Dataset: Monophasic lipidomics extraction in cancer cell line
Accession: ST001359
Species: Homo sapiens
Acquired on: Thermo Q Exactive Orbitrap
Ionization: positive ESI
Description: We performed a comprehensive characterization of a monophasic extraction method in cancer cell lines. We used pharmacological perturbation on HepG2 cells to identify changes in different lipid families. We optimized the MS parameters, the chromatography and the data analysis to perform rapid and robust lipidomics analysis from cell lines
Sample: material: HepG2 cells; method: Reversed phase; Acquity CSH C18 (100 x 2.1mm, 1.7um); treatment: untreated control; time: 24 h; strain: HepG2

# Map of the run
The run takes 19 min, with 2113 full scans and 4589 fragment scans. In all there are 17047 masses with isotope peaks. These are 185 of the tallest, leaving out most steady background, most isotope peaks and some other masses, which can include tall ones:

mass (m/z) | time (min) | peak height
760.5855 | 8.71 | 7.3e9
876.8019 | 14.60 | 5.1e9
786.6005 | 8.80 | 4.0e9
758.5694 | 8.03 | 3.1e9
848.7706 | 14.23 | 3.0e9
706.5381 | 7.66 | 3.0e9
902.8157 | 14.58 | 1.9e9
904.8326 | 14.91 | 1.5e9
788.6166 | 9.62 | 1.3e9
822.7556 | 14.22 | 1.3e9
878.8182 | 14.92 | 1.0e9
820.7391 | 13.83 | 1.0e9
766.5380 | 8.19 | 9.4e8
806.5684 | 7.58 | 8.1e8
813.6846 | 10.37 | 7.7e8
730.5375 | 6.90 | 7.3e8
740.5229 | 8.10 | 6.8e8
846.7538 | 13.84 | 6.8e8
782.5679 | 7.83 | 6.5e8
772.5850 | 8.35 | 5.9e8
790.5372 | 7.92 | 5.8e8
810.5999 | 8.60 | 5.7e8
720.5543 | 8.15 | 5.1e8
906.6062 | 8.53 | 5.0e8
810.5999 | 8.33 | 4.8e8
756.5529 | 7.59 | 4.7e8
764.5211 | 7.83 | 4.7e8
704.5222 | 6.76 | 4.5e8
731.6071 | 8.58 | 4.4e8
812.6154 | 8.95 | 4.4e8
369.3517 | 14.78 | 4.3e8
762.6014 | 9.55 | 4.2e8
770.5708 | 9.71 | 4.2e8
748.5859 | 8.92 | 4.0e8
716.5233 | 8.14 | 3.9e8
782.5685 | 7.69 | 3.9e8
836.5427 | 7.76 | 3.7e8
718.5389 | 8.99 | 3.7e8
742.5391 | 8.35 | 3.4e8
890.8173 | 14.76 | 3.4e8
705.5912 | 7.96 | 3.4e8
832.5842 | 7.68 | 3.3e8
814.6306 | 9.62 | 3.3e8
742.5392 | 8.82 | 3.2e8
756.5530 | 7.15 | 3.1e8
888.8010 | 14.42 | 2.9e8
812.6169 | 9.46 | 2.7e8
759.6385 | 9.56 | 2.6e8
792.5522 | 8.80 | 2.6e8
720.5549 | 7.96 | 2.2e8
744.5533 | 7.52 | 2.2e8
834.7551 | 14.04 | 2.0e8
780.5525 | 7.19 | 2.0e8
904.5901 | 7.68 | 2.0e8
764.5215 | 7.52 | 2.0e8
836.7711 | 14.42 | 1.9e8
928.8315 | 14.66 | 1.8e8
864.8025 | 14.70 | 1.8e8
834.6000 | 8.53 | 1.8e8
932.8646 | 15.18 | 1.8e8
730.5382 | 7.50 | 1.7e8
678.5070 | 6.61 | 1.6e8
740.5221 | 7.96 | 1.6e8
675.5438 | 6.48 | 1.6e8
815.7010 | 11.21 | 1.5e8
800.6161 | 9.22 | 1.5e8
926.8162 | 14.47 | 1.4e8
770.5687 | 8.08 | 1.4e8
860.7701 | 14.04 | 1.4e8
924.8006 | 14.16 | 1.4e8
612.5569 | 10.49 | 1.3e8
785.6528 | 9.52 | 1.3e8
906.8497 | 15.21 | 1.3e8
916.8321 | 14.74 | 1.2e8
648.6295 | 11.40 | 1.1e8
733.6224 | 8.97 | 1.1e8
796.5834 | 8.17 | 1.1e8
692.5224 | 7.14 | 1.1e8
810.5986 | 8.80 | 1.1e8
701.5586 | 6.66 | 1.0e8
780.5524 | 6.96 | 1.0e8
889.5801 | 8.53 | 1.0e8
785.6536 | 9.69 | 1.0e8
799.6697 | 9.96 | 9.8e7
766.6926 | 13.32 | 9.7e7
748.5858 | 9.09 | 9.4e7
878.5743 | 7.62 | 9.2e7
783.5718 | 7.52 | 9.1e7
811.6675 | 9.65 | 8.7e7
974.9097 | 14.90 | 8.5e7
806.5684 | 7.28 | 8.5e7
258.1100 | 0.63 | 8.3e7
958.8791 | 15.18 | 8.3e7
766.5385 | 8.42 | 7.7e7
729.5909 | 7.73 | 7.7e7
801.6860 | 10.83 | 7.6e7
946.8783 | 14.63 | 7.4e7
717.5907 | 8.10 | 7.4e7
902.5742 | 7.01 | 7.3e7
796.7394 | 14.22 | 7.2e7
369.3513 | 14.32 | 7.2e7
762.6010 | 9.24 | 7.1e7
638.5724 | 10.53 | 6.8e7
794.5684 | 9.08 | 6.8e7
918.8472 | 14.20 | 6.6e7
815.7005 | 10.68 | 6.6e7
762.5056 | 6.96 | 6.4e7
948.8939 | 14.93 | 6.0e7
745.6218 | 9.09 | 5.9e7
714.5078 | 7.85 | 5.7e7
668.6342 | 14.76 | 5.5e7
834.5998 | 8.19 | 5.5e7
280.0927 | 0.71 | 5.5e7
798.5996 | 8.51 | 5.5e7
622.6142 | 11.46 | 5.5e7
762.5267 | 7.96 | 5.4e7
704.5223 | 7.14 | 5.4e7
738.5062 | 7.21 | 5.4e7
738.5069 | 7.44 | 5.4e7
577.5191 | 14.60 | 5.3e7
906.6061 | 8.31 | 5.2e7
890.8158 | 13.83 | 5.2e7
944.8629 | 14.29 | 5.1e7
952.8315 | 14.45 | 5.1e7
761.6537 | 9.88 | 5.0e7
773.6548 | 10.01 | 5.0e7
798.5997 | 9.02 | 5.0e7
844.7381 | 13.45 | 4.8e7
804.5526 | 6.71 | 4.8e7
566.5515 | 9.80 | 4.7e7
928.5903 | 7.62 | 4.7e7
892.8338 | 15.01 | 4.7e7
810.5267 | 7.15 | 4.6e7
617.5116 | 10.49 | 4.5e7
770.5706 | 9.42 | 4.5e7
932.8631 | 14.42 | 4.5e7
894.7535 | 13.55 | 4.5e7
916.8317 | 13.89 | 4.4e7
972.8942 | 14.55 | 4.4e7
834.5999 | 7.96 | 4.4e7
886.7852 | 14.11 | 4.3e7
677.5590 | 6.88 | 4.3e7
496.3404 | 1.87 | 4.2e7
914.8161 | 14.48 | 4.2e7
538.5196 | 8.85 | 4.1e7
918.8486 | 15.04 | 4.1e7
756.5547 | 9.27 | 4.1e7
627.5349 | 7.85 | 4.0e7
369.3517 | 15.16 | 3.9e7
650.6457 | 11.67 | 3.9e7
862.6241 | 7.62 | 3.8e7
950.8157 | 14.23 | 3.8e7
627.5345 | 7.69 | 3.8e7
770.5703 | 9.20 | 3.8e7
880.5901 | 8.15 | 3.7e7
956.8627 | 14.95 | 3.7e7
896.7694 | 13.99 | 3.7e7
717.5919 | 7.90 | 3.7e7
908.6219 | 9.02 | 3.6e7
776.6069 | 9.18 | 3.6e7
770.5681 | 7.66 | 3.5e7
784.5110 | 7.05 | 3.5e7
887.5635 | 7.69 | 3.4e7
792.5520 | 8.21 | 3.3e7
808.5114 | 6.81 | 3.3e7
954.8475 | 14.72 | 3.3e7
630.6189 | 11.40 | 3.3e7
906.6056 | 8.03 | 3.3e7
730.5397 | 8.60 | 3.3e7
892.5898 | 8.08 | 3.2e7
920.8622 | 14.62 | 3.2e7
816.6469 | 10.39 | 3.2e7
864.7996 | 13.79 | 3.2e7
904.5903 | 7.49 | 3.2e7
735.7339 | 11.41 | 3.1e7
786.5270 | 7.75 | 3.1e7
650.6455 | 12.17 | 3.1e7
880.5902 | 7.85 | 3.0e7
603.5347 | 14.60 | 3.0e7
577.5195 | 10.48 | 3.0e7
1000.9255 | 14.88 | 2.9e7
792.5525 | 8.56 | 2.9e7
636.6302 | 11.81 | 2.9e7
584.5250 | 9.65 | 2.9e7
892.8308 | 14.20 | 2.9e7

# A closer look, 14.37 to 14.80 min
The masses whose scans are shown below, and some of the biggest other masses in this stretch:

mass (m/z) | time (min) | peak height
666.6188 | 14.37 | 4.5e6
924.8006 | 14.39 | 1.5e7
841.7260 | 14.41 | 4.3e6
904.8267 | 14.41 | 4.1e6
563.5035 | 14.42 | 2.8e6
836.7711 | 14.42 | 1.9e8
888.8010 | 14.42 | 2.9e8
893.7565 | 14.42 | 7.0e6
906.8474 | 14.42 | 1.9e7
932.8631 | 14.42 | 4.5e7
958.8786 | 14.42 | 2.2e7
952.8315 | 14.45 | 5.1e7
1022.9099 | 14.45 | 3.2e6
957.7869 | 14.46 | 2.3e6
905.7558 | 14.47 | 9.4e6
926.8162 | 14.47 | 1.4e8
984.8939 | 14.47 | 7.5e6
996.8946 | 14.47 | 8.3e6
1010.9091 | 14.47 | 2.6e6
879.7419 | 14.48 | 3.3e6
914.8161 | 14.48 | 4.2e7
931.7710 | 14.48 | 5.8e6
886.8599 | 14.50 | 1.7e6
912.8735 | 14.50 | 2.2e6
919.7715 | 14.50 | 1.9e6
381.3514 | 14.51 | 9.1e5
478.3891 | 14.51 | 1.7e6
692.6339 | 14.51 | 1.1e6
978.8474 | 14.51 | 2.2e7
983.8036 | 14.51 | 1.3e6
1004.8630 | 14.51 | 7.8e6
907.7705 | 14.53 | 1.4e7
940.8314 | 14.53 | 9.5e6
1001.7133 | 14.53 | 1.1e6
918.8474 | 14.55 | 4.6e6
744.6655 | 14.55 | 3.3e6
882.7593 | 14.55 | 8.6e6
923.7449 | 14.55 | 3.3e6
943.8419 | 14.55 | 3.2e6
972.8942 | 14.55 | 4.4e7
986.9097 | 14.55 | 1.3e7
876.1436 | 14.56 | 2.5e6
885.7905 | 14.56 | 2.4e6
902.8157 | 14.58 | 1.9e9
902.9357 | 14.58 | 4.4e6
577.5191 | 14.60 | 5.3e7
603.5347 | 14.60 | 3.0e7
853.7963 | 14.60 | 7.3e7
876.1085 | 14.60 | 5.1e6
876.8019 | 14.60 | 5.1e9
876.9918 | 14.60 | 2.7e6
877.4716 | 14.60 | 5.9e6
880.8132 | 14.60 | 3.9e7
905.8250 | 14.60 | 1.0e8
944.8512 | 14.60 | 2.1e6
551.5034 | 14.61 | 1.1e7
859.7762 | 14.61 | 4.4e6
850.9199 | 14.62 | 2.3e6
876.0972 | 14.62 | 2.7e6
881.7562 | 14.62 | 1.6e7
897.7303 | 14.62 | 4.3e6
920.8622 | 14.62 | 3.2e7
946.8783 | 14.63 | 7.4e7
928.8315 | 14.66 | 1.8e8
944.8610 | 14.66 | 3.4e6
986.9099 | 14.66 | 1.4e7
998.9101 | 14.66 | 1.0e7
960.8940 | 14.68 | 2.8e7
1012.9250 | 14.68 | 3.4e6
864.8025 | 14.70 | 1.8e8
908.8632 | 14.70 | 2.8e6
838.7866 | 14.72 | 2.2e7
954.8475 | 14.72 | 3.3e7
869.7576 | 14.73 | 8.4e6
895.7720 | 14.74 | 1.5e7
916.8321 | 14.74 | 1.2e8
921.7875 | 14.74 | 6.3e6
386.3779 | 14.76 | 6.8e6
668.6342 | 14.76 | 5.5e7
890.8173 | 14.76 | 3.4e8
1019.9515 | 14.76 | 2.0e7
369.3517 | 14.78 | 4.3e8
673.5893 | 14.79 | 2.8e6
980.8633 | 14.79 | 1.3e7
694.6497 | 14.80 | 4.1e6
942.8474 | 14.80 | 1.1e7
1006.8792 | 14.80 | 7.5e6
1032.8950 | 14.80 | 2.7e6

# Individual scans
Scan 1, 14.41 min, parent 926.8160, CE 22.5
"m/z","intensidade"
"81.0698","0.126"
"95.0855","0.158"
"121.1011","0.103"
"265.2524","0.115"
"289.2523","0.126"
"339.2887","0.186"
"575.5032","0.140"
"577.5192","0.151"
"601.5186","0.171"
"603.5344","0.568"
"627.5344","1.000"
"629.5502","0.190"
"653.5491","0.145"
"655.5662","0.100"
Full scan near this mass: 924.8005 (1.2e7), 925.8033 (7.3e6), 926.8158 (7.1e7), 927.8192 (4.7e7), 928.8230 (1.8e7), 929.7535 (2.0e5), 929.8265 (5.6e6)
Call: triacylglycerol; TG 56:5; C59H104O6; [M+NH4]+.
Peak assignments:
- m/z 81.0698 C6H9+
- m/z 95.0855 C7H11+
- m/z 121.1011 C9H13+
- m/z 265.2524 C18H33O+
- m/z 289.2523 C20H33O+
- m/z 339.2887 C21H39O3+
- m/z 575.5032 C37H67O4+
- m/z 577.5192 C37H69O4+
- m/z 601.5186 C39H69O4+
- m/z 603.5344 C39H71O4+
- m/z 627.5344 C41H71O4+
- m/z 629.5502 C41H73O4+
- m/z 653.5491 C43H73O4+
- m/z 655.5662 C43H75O4+

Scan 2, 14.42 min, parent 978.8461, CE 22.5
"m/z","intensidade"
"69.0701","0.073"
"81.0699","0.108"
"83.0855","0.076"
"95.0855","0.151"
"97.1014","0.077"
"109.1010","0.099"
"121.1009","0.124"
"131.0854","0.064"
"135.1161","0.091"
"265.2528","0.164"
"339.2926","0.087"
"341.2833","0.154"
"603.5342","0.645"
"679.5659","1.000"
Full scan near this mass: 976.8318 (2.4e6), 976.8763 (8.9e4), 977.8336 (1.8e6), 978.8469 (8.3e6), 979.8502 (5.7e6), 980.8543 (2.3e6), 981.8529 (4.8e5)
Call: triacylglycerol; TG 60:7; C63H108O6; [M+NH4]+.
Peak assignments:
- m/z 69.0701 C5H9+
- m/z 81.0699 C6H9+
- m/z 83.0855 C6H11+
- m/z 95.0855 C7H11+
- m/z 97.1014 C7H13+
- m/z 109.1010 C8H13+
- m/z 121.1009 C9H13+
- m/z 131.0854 C10H11+
- m/z 135.1161 C10H15+
- m/z 265.2528 C18H33O+
- m/z 341.2833 C24H37O+
- m/z 603.5342 C39H71O4+
- m/z 679.5659 C45H75O4+

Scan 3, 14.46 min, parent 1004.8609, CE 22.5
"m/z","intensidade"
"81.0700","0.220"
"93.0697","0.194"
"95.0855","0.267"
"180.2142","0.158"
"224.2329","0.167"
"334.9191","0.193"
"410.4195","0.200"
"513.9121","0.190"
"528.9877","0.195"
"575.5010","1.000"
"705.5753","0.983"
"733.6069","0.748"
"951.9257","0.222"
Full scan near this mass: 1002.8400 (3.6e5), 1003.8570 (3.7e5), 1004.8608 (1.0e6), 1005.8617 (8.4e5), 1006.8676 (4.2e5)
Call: Tentative composition C65H114NO6+. A better scan would help confirm this.

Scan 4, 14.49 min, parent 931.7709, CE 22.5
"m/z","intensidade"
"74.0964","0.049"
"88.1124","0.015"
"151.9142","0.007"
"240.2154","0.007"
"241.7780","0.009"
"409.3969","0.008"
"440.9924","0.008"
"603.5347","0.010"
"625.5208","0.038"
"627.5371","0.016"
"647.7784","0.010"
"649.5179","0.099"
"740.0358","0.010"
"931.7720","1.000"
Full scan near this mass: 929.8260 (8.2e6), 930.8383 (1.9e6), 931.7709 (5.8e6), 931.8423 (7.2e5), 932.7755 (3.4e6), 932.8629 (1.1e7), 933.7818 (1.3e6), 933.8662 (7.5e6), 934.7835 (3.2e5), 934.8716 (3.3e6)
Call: Elutes with scan 1, and the two masses fit one molecule, C59H104O6, as [M+NH4]+ there and [M+Na]+ here. So this ion is probably C59H104NaO6+.
Peak assignments:
- m/z 625.5208 C41H69O4+
- m/z 627.5371 C41H71O4+
- m/z 931.7720 C59H104NaO6+ (precursor)

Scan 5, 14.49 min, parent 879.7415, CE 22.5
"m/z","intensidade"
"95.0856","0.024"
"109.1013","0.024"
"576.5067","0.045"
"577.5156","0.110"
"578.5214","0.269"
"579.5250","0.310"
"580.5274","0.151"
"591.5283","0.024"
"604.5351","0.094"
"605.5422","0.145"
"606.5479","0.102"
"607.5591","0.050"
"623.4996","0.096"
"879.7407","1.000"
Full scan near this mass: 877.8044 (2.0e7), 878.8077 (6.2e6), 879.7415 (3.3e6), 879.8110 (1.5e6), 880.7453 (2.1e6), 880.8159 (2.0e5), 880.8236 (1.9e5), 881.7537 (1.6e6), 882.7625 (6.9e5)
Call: Tentative composition C57H99O6+. A better scan would help confirm this.

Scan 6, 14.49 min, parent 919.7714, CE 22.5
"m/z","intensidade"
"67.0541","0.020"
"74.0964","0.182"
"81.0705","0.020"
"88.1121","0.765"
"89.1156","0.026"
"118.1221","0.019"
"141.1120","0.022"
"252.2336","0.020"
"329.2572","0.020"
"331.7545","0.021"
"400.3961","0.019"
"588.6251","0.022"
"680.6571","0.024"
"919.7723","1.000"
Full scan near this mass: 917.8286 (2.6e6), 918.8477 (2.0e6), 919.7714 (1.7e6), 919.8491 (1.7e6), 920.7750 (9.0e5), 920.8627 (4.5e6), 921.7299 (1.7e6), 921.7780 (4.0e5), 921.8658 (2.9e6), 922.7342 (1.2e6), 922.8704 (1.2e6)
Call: The ion is C58H104NaO6+. Another ion of the same compound would help confirm this. The spectrum may be mixed.

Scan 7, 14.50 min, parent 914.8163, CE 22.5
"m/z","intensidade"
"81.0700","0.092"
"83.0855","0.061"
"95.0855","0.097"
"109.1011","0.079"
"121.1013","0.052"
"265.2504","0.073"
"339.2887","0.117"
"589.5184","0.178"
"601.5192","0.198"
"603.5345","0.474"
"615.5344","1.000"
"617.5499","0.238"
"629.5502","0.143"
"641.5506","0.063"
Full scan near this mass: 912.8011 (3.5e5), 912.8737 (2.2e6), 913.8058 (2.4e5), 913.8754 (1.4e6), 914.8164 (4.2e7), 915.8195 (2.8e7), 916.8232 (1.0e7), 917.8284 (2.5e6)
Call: Lipid: TG 55:4 (C58H104O6, [M+NH4]+). Sum composition; the individual chains are not resolved.
Peak assignments:
- m/z 81.0700 C6H9+
- m/z 83.0855 C6H11+
- m/z 95.0855 C7H11+
- m/z 109.1011 C8H13+
- m/z 121.1013 C9H13+
- m/z 339.2887 C21H39O3+
- m/z 589.5184 C38H69O4+
- m/z 601.5192 C39H69O4+
- m/z 603.5345 C39H71O4+
- m/z 615.5344 C40H71O4+
- m/z 617.5499 C40H73O4+
- m/z 629.5502 C41H73O4+
- m/z 641.5506 C42H73O4+

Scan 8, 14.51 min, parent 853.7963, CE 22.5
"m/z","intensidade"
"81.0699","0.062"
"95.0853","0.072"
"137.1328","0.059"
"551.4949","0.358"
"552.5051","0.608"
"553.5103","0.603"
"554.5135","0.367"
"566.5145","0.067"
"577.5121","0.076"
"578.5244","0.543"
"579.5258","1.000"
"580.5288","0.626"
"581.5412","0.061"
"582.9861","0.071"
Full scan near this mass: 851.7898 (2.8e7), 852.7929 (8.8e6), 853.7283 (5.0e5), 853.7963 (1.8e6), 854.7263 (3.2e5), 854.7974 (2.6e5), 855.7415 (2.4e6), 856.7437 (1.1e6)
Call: The ion is C52H105N2O6+. Another ion of the same compound would help confirm this.

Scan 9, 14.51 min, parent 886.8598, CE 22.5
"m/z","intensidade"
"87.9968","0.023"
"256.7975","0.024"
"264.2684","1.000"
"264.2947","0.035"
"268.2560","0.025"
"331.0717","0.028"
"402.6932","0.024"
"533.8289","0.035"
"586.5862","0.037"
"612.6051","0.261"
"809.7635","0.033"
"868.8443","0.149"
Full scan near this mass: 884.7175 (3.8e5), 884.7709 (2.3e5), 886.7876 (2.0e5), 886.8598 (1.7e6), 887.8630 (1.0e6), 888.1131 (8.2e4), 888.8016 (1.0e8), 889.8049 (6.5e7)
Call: C58H112NO4+; most likely C58H111NO4 as [M+H]+. No structure assigned.
Peak assignments:
- m/z 264.2684 C18H34N+
- m/z 868.8443 C58H110NO3+
Possible structures for C58H111NO4 [M+H]+ (probability):
- 0.48 CCCCCCCCC=CCCCCCCCCCCCCCC(=O)NC(COC(=O)CCCCCCCCCCCCCCC)C(O)C=CCCCCCCCCCCCCC
- 0.52 not listed

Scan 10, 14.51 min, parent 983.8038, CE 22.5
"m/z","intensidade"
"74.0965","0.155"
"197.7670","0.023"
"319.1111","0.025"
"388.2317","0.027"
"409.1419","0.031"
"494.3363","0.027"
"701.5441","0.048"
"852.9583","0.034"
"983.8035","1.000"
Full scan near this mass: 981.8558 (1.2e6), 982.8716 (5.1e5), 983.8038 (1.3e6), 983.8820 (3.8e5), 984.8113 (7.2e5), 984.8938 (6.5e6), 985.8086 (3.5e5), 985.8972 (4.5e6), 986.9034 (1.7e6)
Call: Elutes with scan 2, and the two masses fit one molecule, C63H108O6, as [M+NH4]+ there and [M+Na]+ here. The ion is then C63H108NaO6+.

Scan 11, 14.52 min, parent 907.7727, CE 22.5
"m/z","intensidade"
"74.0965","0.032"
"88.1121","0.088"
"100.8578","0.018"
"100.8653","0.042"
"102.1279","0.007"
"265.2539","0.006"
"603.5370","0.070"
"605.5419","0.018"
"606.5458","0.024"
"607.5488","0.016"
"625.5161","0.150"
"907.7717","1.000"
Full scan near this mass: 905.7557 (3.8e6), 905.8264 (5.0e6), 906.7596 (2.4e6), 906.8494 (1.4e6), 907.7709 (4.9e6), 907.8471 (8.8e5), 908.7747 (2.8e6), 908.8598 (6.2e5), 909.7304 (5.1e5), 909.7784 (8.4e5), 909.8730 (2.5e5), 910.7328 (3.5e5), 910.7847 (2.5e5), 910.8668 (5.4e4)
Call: Tentative composition C57H104NaO6+.

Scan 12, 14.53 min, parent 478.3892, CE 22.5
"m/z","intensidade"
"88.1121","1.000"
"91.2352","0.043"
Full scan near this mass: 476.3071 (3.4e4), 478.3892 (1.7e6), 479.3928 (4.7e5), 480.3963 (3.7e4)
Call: The ion is C29H52NO4+. A better scan would help confirm this.
Peak assignments:
- m/z 88.1121 C5H14N+

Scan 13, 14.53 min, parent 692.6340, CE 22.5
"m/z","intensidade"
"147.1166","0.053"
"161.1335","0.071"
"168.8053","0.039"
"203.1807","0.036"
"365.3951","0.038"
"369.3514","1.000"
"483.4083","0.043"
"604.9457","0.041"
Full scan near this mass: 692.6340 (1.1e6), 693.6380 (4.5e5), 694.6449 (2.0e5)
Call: Lipid: CE 20:3 (C47H78O2, [M+NH4]+).
Peak assignments:
- m/z 147.1166 C11H15+
- m/z 369.3514 C27H45+

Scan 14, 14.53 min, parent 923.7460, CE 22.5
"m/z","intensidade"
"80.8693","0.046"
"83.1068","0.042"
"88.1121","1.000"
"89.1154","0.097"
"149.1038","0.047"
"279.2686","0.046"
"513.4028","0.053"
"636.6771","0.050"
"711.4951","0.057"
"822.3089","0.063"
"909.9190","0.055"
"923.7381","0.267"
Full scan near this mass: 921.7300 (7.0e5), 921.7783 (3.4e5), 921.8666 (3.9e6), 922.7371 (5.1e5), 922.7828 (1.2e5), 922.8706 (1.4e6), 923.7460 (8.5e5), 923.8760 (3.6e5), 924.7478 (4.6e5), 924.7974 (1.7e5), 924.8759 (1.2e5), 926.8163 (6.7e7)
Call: The ion is C57H104KO6+. Another ion of the same compound would help confirm this. Some main peaks are unassigned, so the spectrum may be mixed.

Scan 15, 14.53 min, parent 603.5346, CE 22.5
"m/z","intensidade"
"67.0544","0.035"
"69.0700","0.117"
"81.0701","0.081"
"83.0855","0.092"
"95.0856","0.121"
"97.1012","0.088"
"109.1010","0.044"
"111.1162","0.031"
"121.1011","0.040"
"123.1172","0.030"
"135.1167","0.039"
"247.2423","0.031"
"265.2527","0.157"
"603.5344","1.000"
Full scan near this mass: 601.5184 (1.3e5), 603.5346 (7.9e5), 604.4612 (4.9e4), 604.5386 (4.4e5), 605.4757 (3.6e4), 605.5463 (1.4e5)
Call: The ion is C39H71O4+. Likely class: Glycerolipids.
Peak assignments:
- m/z 67.0544 C5H7+
- m/z 69.0700 C5H9+
- m/z 81.0701 C6H9+
- m/z 83.0855 C6H11+
- m/z 95.0856 C7H11+
- m/z 97.1012 C7H13+
- m/z 109.1010 C8H13+
- m/z 111.1162 C8H15+
- m/z 121.1011 C9H13+
- m/z 123.1172 C9H15+
- m/z 135.1167 C10H15+
- m/z 247.2423 C18H31+
- m/z 265.2527 C18H33O+
- m/z 603.5344 C39H71O4+ (precursor)

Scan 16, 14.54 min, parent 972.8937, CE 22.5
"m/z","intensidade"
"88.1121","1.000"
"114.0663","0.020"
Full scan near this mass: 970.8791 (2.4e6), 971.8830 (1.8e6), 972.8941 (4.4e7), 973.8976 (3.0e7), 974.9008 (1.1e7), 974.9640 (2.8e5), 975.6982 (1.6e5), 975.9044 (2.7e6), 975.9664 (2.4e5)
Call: Tentative composition C62H118NO6+. A better scan would help confirm this.

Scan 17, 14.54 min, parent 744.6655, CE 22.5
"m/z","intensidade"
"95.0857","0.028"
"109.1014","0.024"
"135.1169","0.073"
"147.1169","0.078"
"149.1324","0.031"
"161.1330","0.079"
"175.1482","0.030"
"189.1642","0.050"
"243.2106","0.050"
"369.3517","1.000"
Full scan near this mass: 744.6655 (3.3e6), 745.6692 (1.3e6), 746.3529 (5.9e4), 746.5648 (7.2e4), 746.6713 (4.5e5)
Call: Level 3: CE 24:5 | C51H82O2 | [M+NH4]+.
Peak assignments:
- m/z 135.1169 C10H15+
- m/z 147.1169 C11H15+
- m/z 161.1330 C12H17+
- m/z 189.1642 C14H21+
- m/z 243.2106 C18H27+
- m/z 369.3517 C27H45+

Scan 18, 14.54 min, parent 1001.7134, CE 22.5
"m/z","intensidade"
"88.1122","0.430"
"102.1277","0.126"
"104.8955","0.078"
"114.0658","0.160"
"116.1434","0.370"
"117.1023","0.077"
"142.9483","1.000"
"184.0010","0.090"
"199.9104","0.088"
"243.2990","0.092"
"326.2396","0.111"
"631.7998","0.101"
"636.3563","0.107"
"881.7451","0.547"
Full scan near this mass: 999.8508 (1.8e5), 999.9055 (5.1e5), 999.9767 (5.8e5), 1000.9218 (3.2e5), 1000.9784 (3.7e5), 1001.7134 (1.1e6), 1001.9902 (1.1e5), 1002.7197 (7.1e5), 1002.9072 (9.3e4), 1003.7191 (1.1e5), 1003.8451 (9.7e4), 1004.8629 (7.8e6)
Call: Low-mass fragments fit 117.1023 C5H13N2O+, 116.1434 C7H18N+, 114.0658 C4H8N3O+, 102.1277 C6H16N+, 88.1122 C5H14N+.

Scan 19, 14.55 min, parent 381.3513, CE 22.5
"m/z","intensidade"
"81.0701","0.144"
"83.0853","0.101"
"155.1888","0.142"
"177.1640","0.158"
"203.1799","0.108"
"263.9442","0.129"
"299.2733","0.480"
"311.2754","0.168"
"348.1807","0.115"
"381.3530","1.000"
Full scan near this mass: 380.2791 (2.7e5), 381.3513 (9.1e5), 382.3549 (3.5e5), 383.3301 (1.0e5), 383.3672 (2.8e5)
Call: Low-mass fragments fit 83.0853 C6H11+, 81.0701 C6H9+.

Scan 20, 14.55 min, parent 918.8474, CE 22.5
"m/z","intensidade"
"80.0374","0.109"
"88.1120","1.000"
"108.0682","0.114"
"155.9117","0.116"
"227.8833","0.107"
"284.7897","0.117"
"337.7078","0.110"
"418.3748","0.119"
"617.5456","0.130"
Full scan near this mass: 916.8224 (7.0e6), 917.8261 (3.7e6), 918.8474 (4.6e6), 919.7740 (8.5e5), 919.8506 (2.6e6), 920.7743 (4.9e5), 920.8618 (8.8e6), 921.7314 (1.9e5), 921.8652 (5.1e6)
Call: Tentative composition C58H112NO6+. Likely class: Glycerolipids.

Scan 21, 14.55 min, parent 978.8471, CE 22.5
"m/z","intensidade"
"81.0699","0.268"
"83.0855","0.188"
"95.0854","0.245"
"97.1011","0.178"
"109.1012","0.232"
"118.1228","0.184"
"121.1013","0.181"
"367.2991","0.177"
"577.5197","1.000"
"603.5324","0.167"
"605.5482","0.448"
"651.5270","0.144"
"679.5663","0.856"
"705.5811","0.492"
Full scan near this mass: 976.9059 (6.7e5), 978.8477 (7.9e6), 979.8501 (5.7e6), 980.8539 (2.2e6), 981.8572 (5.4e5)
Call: The ion is C63H112NO6+. Likely class: Glycerolipids.
Peak assignments:
- m/z 81.0699 C6H9+
- m/z 83.0855 C6H11+
- m/z 95.0854 C7H11+
- m/z 97.1011 C7H13+
- m/z 109.1012 C8H13+
- m/z 121.1013 C9H13+
- m/z 367.2991 C26H39O+
- m/z 577.5197 C37H69O4+
- m/z 603.5324 C39H71O4+
- m/z 605.5482 C39H73O4+
- m/z 679.5663 C45H75O4+
- m/z 705.5811 C47H77O4+

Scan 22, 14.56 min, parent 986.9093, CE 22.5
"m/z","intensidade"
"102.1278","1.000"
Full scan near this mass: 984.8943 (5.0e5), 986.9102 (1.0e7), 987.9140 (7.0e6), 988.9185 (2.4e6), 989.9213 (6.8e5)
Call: Tentative composition C63H120NO6+. Likely class: Glycerolipids. A better scan would help confirm this.

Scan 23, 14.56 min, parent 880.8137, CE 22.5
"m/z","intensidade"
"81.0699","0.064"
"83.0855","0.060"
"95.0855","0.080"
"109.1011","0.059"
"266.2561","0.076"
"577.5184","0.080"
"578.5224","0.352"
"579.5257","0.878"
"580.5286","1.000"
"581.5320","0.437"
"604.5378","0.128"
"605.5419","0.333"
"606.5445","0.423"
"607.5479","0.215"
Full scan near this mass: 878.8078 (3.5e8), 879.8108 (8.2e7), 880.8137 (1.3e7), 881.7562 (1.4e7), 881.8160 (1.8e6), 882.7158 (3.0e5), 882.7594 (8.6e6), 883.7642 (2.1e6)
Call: Low-mass fragments fit 109.1011 C8H13+, 95.0855 C7H11+, 83.0855 C6H11+, 81.0699 C6H9+.

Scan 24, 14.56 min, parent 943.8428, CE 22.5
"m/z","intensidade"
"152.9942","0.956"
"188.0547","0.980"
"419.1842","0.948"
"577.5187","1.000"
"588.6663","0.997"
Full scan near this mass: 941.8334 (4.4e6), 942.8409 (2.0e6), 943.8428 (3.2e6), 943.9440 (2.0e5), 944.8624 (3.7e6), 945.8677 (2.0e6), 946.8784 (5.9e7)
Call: Tentative composition C59H111N2O6+. Another ion of the same compound would help confirm this.

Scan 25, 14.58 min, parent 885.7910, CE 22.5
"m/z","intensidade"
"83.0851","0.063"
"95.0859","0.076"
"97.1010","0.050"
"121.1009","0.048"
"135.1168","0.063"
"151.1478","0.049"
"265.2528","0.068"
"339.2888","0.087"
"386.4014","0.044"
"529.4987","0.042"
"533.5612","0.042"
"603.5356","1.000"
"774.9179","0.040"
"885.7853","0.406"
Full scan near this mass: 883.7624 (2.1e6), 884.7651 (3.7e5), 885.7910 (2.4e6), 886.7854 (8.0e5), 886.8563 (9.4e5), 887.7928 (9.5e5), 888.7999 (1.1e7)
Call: Comes out with scan 14, and together they fit one molecule, C57H104O6, as [M+K]+ there and [M+H]+ here. The ion is then C57H105O6+.
Peak assignments:
- m/z 83.0851 C6H11+
- m/z 95.0859 C7H11+
- m/z 97.1010 C7H13+
- m/z 121.1009 C9H13+
- m/z 135.1168 C10H15+
- m/z 151.1478 C11H19+
- m/z 265.2528 C18H33O+
- m/z 339.2888 C21H39O3+
- m/z 529.4987 C36H65O2+
- m/z 603.5356 C39H71O4+
- m/z 885.7853 C57H105O6+ (precursor)

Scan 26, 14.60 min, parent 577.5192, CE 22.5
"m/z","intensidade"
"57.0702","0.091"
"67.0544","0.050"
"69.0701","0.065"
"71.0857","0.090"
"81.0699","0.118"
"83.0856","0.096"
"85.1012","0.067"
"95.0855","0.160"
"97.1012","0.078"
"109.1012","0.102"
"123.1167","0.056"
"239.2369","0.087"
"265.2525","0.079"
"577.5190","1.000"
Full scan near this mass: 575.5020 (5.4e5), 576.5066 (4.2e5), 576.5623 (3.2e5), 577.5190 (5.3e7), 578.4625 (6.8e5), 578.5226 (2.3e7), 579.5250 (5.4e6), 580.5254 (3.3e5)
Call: The ion is C37H69O4+. Likely class: Glycerolipids.
Peak assignments:
- m/z 57.0702 C4H9+
- m/z 67.0544 C5H7+
- m/z 69.0701 C5H9+
- m/z 71.0857 C5H11+
- m/z 81.0699 C6H9+
- m/z 83.0856 C6H11+
- m/z 85.1012 C6H13+
- m/z 95.0855 C7H11+
- m/z 97.1012 C7H13+
- m/z 109.1012 C8H13+
- m/z 123.1167 C9H15+
- m/z 239.2369 C16H31O+
- m/z 265.2525 C18H33O+
- m/z 577.5190 C37H69O4+ (precursor)

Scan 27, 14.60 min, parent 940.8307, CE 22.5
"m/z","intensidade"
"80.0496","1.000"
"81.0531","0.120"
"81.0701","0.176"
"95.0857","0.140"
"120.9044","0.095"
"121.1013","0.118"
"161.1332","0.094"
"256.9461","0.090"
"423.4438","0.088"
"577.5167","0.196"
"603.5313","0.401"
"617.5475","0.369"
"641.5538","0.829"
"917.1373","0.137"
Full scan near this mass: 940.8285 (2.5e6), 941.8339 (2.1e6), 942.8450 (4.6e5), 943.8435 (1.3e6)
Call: The ion is C60H110NO6+.
Peak assignments:
- m/z 81.0701 C6H9+
- m/z 95.0857 C7H11+
- m/z 121.1013 C9H13+
- m/z 161.1332 C12H17+
- m/z 577.5167 C37H69O4+
- m/z 603.5313 C39H71O4+
- m/z 617.5475 C40H73O4+
- m/z 641.5538 C42H73O4+

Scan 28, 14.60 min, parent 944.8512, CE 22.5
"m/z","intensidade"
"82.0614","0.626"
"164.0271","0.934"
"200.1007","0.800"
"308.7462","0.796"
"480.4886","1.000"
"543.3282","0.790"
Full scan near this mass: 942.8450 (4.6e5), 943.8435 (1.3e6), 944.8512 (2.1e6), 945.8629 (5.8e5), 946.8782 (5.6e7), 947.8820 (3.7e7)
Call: Tentative composition C60H112NO6+. What was isolated is the M+2 isotope of that ion.

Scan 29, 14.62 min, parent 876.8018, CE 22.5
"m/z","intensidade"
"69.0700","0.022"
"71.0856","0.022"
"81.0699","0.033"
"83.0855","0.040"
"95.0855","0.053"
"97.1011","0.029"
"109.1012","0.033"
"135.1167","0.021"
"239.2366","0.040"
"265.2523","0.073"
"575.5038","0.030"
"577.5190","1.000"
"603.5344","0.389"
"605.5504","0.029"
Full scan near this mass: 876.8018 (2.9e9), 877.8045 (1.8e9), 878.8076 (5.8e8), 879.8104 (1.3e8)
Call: triacylglycerol; TG 52:2; C55H102O6; [M+NH4]+.
Peak assignments:
- m/z 95.0855 C7H11+
- m/z 239.2366 C16H31O+
- m/z 265.2523 C18H33O+
- m/z 577.5190 C37H69O4+
- m/z 603.5344 C39H71O4+

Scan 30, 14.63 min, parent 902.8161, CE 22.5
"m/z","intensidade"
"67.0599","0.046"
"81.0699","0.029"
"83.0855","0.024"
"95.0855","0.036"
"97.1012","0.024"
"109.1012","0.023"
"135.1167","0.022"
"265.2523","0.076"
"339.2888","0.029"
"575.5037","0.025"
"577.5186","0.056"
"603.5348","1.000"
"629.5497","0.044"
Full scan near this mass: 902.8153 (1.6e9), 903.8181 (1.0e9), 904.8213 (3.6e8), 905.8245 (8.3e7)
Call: Level 3: TG 54:3 | C57H104O6 | [M+NH4]+.
Peak assignments:
- m/z 265.2523 C18H33O+
- m/z 577.5186 C37H69O4+
- m/z 603.5348 C39H71O4+
- m/z 629.5497 C41H73O4+

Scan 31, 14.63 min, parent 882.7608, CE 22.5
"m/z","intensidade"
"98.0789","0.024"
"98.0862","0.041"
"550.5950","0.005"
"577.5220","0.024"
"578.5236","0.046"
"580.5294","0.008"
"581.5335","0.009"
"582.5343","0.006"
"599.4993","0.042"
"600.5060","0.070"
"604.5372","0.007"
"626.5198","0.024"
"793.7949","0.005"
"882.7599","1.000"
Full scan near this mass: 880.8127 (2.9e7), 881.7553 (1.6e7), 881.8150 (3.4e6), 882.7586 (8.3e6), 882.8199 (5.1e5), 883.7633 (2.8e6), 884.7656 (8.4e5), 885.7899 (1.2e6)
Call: Tentative composition C55H102NaO6+.

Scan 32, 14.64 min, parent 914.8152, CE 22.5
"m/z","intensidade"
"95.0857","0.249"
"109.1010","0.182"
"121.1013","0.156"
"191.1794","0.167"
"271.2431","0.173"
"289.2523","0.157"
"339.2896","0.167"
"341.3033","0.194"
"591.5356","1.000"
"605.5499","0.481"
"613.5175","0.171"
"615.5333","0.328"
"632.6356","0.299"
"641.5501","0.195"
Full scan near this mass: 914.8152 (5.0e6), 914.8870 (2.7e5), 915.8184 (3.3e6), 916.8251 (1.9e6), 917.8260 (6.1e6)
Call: The ion is C58H108NO6+. Likely class: Glycerolipids. A better scan would help confirm this.
Peak assignments:
- m/z 95.0857 C7H11+
- m/z 109.1010 C8H13+
- m/z 121.1013 C9H13+
- m/z 191.1794 C14H23+
- m/z 271.2431 C20H31+
- m/z 289.2523 C20H33O+
- m/z 339.2896 C21H39O3+
- m/z 341.3033 C21H41O3+
- m/z 591.5356 C38H71O4+
- m/z 605.5499 C39H73O4+
- m/z 613.5175 C40H69O4+
- m/z 615.5333 C40H71O4+
- m/z 632.6356 C42H82NO2+
- m/z 641.5501 C42H73O4+

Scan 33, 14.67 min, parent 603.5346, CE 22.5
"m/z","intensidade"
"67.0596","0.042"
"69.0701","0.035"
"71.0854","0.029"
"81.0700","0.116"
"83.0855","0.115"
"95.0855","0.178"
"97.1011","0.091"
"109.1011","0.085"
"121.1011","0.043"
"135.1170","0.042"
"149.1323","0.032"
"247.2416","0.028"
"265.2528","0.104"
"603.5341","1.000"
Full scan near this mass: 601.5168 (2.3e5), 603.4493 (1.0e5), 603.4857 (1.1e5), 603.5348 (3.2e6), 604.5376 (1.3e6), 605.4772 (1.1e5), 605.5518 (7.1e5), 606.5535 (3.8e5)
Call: Elutes with scan 29, whose fragments include this mass, so it may be a piece formed before the scan. Without that clue: The ion is C39H71O4+. Likely class: Glycerolipids.
Peak assignments:
- m/z 69.0701 C5H9+
- m/z 71.0854 C5H11+
- m/z 81.0700 C6H9+
- m/z 83.0855 C6H11+
- m/z 95.0855 C7H11+
- m/z 97.1011 C7H13+
- m/z 109.1011 C8H13+
- m/z 121.1011 C9H13+
- m/z 135.1170 C10H15+
- m/z 149.1323 C11H17+
- m/z 247.2416 C18H31+
- m/z 265.2528 C18H33O+
- m/z 603.5341 C39H71O4+ (precursor)

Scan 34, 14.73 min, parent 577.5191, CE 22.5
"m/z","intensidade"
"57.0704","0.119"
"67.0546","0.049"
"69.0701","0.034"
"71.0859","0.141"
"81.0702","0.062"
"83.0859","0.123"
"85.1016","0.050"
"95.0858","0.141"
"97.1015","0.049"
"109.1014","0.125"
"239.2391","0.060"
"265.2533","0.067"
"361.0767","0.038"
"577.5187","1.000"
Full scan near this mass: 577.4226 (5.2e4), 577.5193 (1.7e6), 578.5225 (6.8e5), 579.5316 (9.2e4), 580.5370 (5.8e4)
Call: Appears at about the same time as scan 29, whose fragments include this mass, so it may be a piece broken off in the ion source. Without that clue: The ion is C37H69O4+. Likely class: Glycerolipids.
Peak assignments:
- m/z 57.0704 C4H9+
- m/z 67.0546 C5H7+
- m/z 69.0701 C5H9+
- m/z 71.0859 C5H11+
- m/z 81.0702 C6H9+
- m/z 83.0859 C6H11+
- m/z 85.1016 C6H13+
- m/z 95.0858 C7H11+
- m/z 97.1015 C7H13+
- m/z 109.1014 C8H13+
- m/z 265.2533 C18H33O+
- m/z 577.5187 C37H69O4+ (precursor)

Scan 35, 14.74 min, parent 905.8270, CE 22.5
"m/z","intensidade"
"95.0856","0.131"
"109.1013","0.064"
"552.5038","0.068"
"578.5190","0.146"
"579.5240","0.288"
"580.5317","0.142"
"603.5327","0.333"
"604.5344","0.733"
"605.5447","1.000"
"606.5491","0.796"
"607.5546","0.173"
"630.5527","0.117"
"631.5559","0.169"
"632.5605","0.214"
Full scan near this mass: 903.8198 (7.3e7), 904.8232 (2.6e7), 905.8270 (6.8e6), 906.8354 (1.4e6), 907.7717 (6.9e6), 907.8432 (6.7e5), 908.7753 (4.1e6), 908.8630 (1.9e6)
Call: The ion is C56H109N2O6+. Another ion of the same compound would help confirm this.
Peak assignments:
- m/z 95.0856 C7H11+
- m/z 109.1013 C8H13+
- m/z 580.5317 C36H70NO4+
- m/z 605.5447 C34H73N2O6+
- m/z 606.5491 C38H72NO4+
- m/z 631.5559 C40H73NO4+•
- m/z 632.5605 C40H74NO4+

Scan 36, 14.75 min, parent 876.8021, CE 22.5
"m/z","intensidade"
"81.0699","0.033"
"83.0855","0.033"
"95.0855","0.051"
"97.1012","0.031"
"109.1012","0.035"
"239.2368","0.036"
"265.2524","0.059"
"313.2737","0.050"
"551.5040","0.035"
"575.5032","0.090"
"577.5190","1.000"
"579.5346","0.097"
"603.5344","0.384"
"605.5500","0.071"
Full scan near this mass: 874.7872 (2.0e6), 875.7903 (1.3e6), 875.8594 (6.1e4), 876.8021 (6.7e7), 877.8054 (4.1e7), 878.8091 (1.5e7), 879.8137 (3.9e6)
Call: Level 3: TG 52:2 | C55H102O6 | [M+NH4]+.
Peak assignments:
- m/z 95.0855 C7H11+
- m/z 265.2524 C18H33O+
- m/z 313.2737 C19H37O3+
- m/z 575.5032 C37H67O4+
- m/z 577.5190 C37H69O4+
- m/z 579.5346 C37H71O4+
- m/z 603.5344 C39H71O4+
- m/z 605.5500 C39H73O4+

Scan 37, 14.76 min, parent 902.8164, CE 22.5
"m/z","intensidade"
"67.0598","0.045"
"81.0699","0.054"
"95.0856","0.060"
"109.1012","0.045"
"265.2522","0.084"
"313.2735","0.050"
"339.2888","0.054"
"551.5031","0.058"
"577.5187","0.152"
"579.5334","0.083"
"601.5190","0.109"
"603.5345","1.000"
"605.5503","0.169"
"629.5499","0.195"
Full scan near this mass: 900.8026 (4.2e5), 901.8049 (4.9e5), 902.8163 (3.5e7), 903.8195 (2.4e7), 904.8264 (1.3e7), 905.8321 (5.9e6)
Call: Level 3: TG 54:3 | C57H104O6 | [M+NH4]+. Sum composition; the individual chains are not resolved.
Peak assignments:
- m/z 81.0699 C6H9+
- m/z 95.0856 C7H11+
- m/z 109.1012 C8H13+
- m/z 265.2522 C18H33O+
- m/z 313.2735 C19H37O3+
- m/z 339.2888 C21H39O3+
- m/z 551.5031 C35H67O4+
- m/z 577.5187 C37H69O4+
- m/z 579.5334 C37H71O4+
- m/z 601.5190 C39H69O4+
- m/z 603.5345 C39H71O4+
- m/z 605.5503 C39H73O4+
- m/z 629.5499 C41H73O4+

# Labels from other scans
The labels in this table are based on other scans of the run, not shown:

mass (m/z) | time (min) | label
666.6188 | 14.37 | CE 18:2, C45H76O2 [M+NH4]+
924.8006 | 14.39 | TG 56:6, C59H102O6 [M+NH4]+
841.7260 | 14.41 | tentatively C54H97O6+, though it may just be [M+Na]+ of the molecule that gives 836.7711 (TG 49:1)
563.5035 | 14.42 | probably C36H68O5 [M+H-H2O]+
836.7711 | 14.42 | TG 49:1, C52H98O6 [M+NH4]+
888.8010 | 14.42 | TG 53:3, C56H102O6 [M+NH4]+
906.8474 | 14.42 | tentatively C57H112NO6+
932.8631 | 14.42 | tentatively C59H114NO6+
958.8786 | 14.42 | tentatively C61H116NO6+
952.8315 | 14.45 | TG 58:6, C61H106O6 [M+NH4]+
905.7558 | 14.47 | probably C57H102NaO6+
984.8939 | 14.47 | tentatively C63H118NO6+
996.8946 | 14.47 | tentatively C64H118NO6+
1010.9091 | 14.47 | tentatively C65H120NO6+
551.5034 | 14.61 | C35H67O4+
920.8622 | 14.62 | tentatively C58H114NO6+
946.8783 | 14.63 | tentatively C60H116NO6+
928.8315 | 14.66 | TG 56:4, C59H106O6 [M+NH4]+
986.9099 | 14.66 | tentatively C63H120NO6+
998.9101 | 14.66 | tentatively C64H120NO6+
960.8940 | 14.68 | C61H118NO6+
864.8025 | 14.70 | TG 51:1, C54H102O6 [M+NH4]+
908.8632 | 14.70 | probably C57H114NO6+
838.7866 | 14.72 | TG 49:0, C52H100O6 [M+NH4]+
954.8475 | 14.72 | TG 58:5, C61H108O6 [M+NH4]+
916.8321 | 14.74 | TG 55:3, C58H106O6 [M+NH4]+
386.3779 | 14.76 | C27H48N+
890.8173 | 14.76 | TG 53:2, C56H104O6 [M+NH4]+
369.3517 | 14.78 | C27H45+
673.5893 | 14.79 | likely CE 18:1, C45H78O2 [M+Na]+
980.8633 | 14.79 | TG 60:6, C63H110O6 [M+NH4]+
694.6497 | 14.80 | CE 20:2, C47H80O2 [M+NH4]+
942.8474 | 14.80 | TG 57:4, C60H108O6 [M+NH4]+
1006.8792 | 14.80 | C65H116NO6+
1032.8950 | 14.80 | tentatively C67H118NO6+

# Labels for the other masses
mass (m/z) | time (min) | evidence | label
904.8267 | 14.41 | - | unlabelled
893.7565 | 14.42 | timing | probably [M+Na]+ of the molecule that gives 888.8010 (TG 53:3)
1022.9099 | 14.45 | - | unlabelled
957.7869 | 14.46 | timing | probably [M+Na]+ of the molecule that gives 952.8315 (TG 58:6)
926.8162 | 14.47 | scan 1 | TG 56:5, C59H104O6 [M+NH4]+
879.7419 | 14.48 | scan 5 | tentatively C57H99O6+
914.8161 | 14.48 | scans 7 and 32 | TG 55:4, C58H104O6 [M+NH4]+
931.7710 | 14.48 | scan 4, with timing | probably [M+Na]+ of the molecule that gives 926.8162 (TG 56:5)
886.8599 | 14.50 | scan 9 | probably C58H111NO4 [M+H]+
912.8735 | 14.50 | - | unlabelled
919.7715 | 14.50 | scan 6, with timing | probably [M+Na]+ of the molecule that gives 914.8161 (TG 55:4)
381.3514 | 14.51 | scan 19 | unlabelled
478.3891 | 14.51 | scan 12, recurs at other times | probably C29H52NO4+ (perhaps background, or a peak's tail)
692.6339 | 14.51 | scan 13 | CE 20:3, C47H78O2 [M+NH4]+
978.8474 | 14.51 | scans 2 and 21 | TG 60:7, C63H108O6 [M+NH4]+
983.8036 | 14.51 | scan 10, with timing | probably [M+Na]+ of the molecule that gives 978.8474 (TG 60:7)
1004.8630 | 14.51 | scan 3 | tentatively C65H114NO6+
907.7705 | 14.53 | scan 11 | tentatively C57H104NaO6+
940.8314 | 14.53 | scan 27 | C60H110NO6+
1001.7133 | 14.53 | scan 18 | unlabelled
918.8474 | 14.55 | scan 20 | tentatively C58H112NO6+
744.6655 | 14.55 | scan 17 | CE 24:5, C51H82O2 [M+NH4]+
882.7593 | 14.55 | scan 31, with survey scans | probably an isotope peak of 881.7562
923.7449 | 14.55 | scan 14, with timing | probably [M+K]+ of the molecule that gives 902.8157 (TG 54:3)
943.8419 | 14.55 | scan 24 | tentatively C59H111N2O6+
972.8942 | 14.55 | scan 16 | tentatively C62H118NO6+
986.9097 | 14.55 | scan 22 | tentatively C63H120NO6+
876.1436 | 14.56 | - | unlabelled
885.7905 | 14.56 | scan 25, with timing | probably [M+H]+ of the molecule that gives 902.8157 (TG 54:3)
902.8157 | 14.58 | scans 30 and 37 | TG 54:3, C57H104O6 [M+NH4]+
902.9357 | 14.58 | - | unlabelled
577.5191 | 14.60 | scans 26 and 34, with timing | C37H69O4+, probably an in-source fragment of the molecule that gives 876.8019 (TG 52:2)
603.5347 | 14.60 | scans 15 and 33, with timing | C39H71O4+, probably an in-source fragment of the molecule that gives 876.8019 (TG 52:2)
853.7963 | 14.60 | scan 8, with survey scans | probably an isotope peak of 850.7870, and not the ion that its scan alone suggests
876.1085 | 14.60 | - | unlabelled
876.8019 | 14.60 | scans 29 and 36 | TG 52:2, C55H102O6 [M+NH4]+
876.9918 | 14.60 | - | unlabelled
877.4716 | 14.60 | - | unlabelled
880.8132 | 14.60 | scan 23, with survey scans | probably an isotope peak of 876.8019
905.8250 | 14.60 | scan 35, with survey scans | probably an isotope peak of 902.8157, and not the ion that its scan alone suggests
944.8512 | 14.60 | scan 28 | perhaps an isotope peak of C60H112NO6+
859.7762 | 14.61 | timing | probably [M+H]+ of the molecule that gives 876.8019 (TG 52:2)
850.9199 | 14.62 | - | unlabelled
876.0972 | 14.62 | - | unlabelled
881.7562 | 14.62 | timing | probably [M+Na]+ of the molecule that gives 876.8019 (TG 52:2)
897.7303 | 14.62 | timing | probably [M+K]+ of the molecule that gives 876.8019 (TG 52:2)
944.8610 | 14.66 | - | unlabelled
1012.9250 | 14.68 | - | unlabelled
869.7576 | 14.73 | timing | probably [M+Na]+ of the molecule that gives 864.8025 (TG 51:1)
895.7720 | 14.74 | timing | probably [M+Na]+ of the molecule that gives 890.8173 (TG 53:2)
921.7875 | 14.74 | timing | probably [M+Na]+ of the molecule that gives 916.8321 (TG 55:3)
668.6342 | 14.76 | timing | probably [M+NH4]+ of the molecule that gives 673.5893 (likely CE 18:1)
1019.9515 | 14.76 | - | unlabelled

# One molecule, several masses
- At 14.42 min, 2 masses probably come from one molecule, TG 53:3 (C56H102O6): 888.8010 [M+NH4]+ and 893.7565 [M+Na]+.
- At 14.45 min, 2 masses probably come from one molecule, TG 58:6 (C61H106O6): 952.8315 [M+NH4]+ and 957.7869 [M+Na]+.
- At 14.47 min, 2 masses probably come from one molecule, TG 56:5 (C59H104O6): 926.8162 [M+NH4]+ and 931.7710 [M+Na]+.
- At 14.48 min, 2 masses probably come from one molecule, TG 55:4 (C58H104O6): 914.8161 [M+NH4]+ and 919.7715 [M+Na]+.
- At 14.51 min, 2 masses probably come from one molecule, TG 60:7 (C63H108O6): 978.8474 [M+NH4]+ and 983.8036 [M+Na]+.
- At 14.58 min, 3 masses probably come from one molecule, TG 54:3 (C57H104O6): 902.8157 [M+NH4]+, 885.7905 [M+H]+ and 923.7449 [M+K]+.
- At 14.60 min, 6 masses probably come from one molecule, TG 52:2 (C55H102O6): 876.8019 [M+NH4]+, 859.7762 [M+H]+, 881.7562 [M+Na]+, 897.7303 [M+K]+, 577.5191 fragment and 603.5347 fragment.
- At 14.70 min, 2 masses probably come from one molecule, TG 51:1 (C54H102O6): 864.8025 [M+NH4]+ and 869.7576 [M+Na]+.
- At 14.74 min, 2 masses probably come from one molecule, TG 55:3 (C58H106O6): 916.8321 [M+NH4]+ and 921.7875 [M+Na]+.
- At 14.76 min, 2 masses probably come from one molecule, TG 53:2 (C56H104O6): 890.8173 [M+NH4]+ and 895.7720 [M+Na]+.
- At 14.79 min, 2 masses probably come from one molecule, likely CE 18:1 (C45H78O2): 673.5893 [M+Na]+ and 668.6342 [M+NH4]+.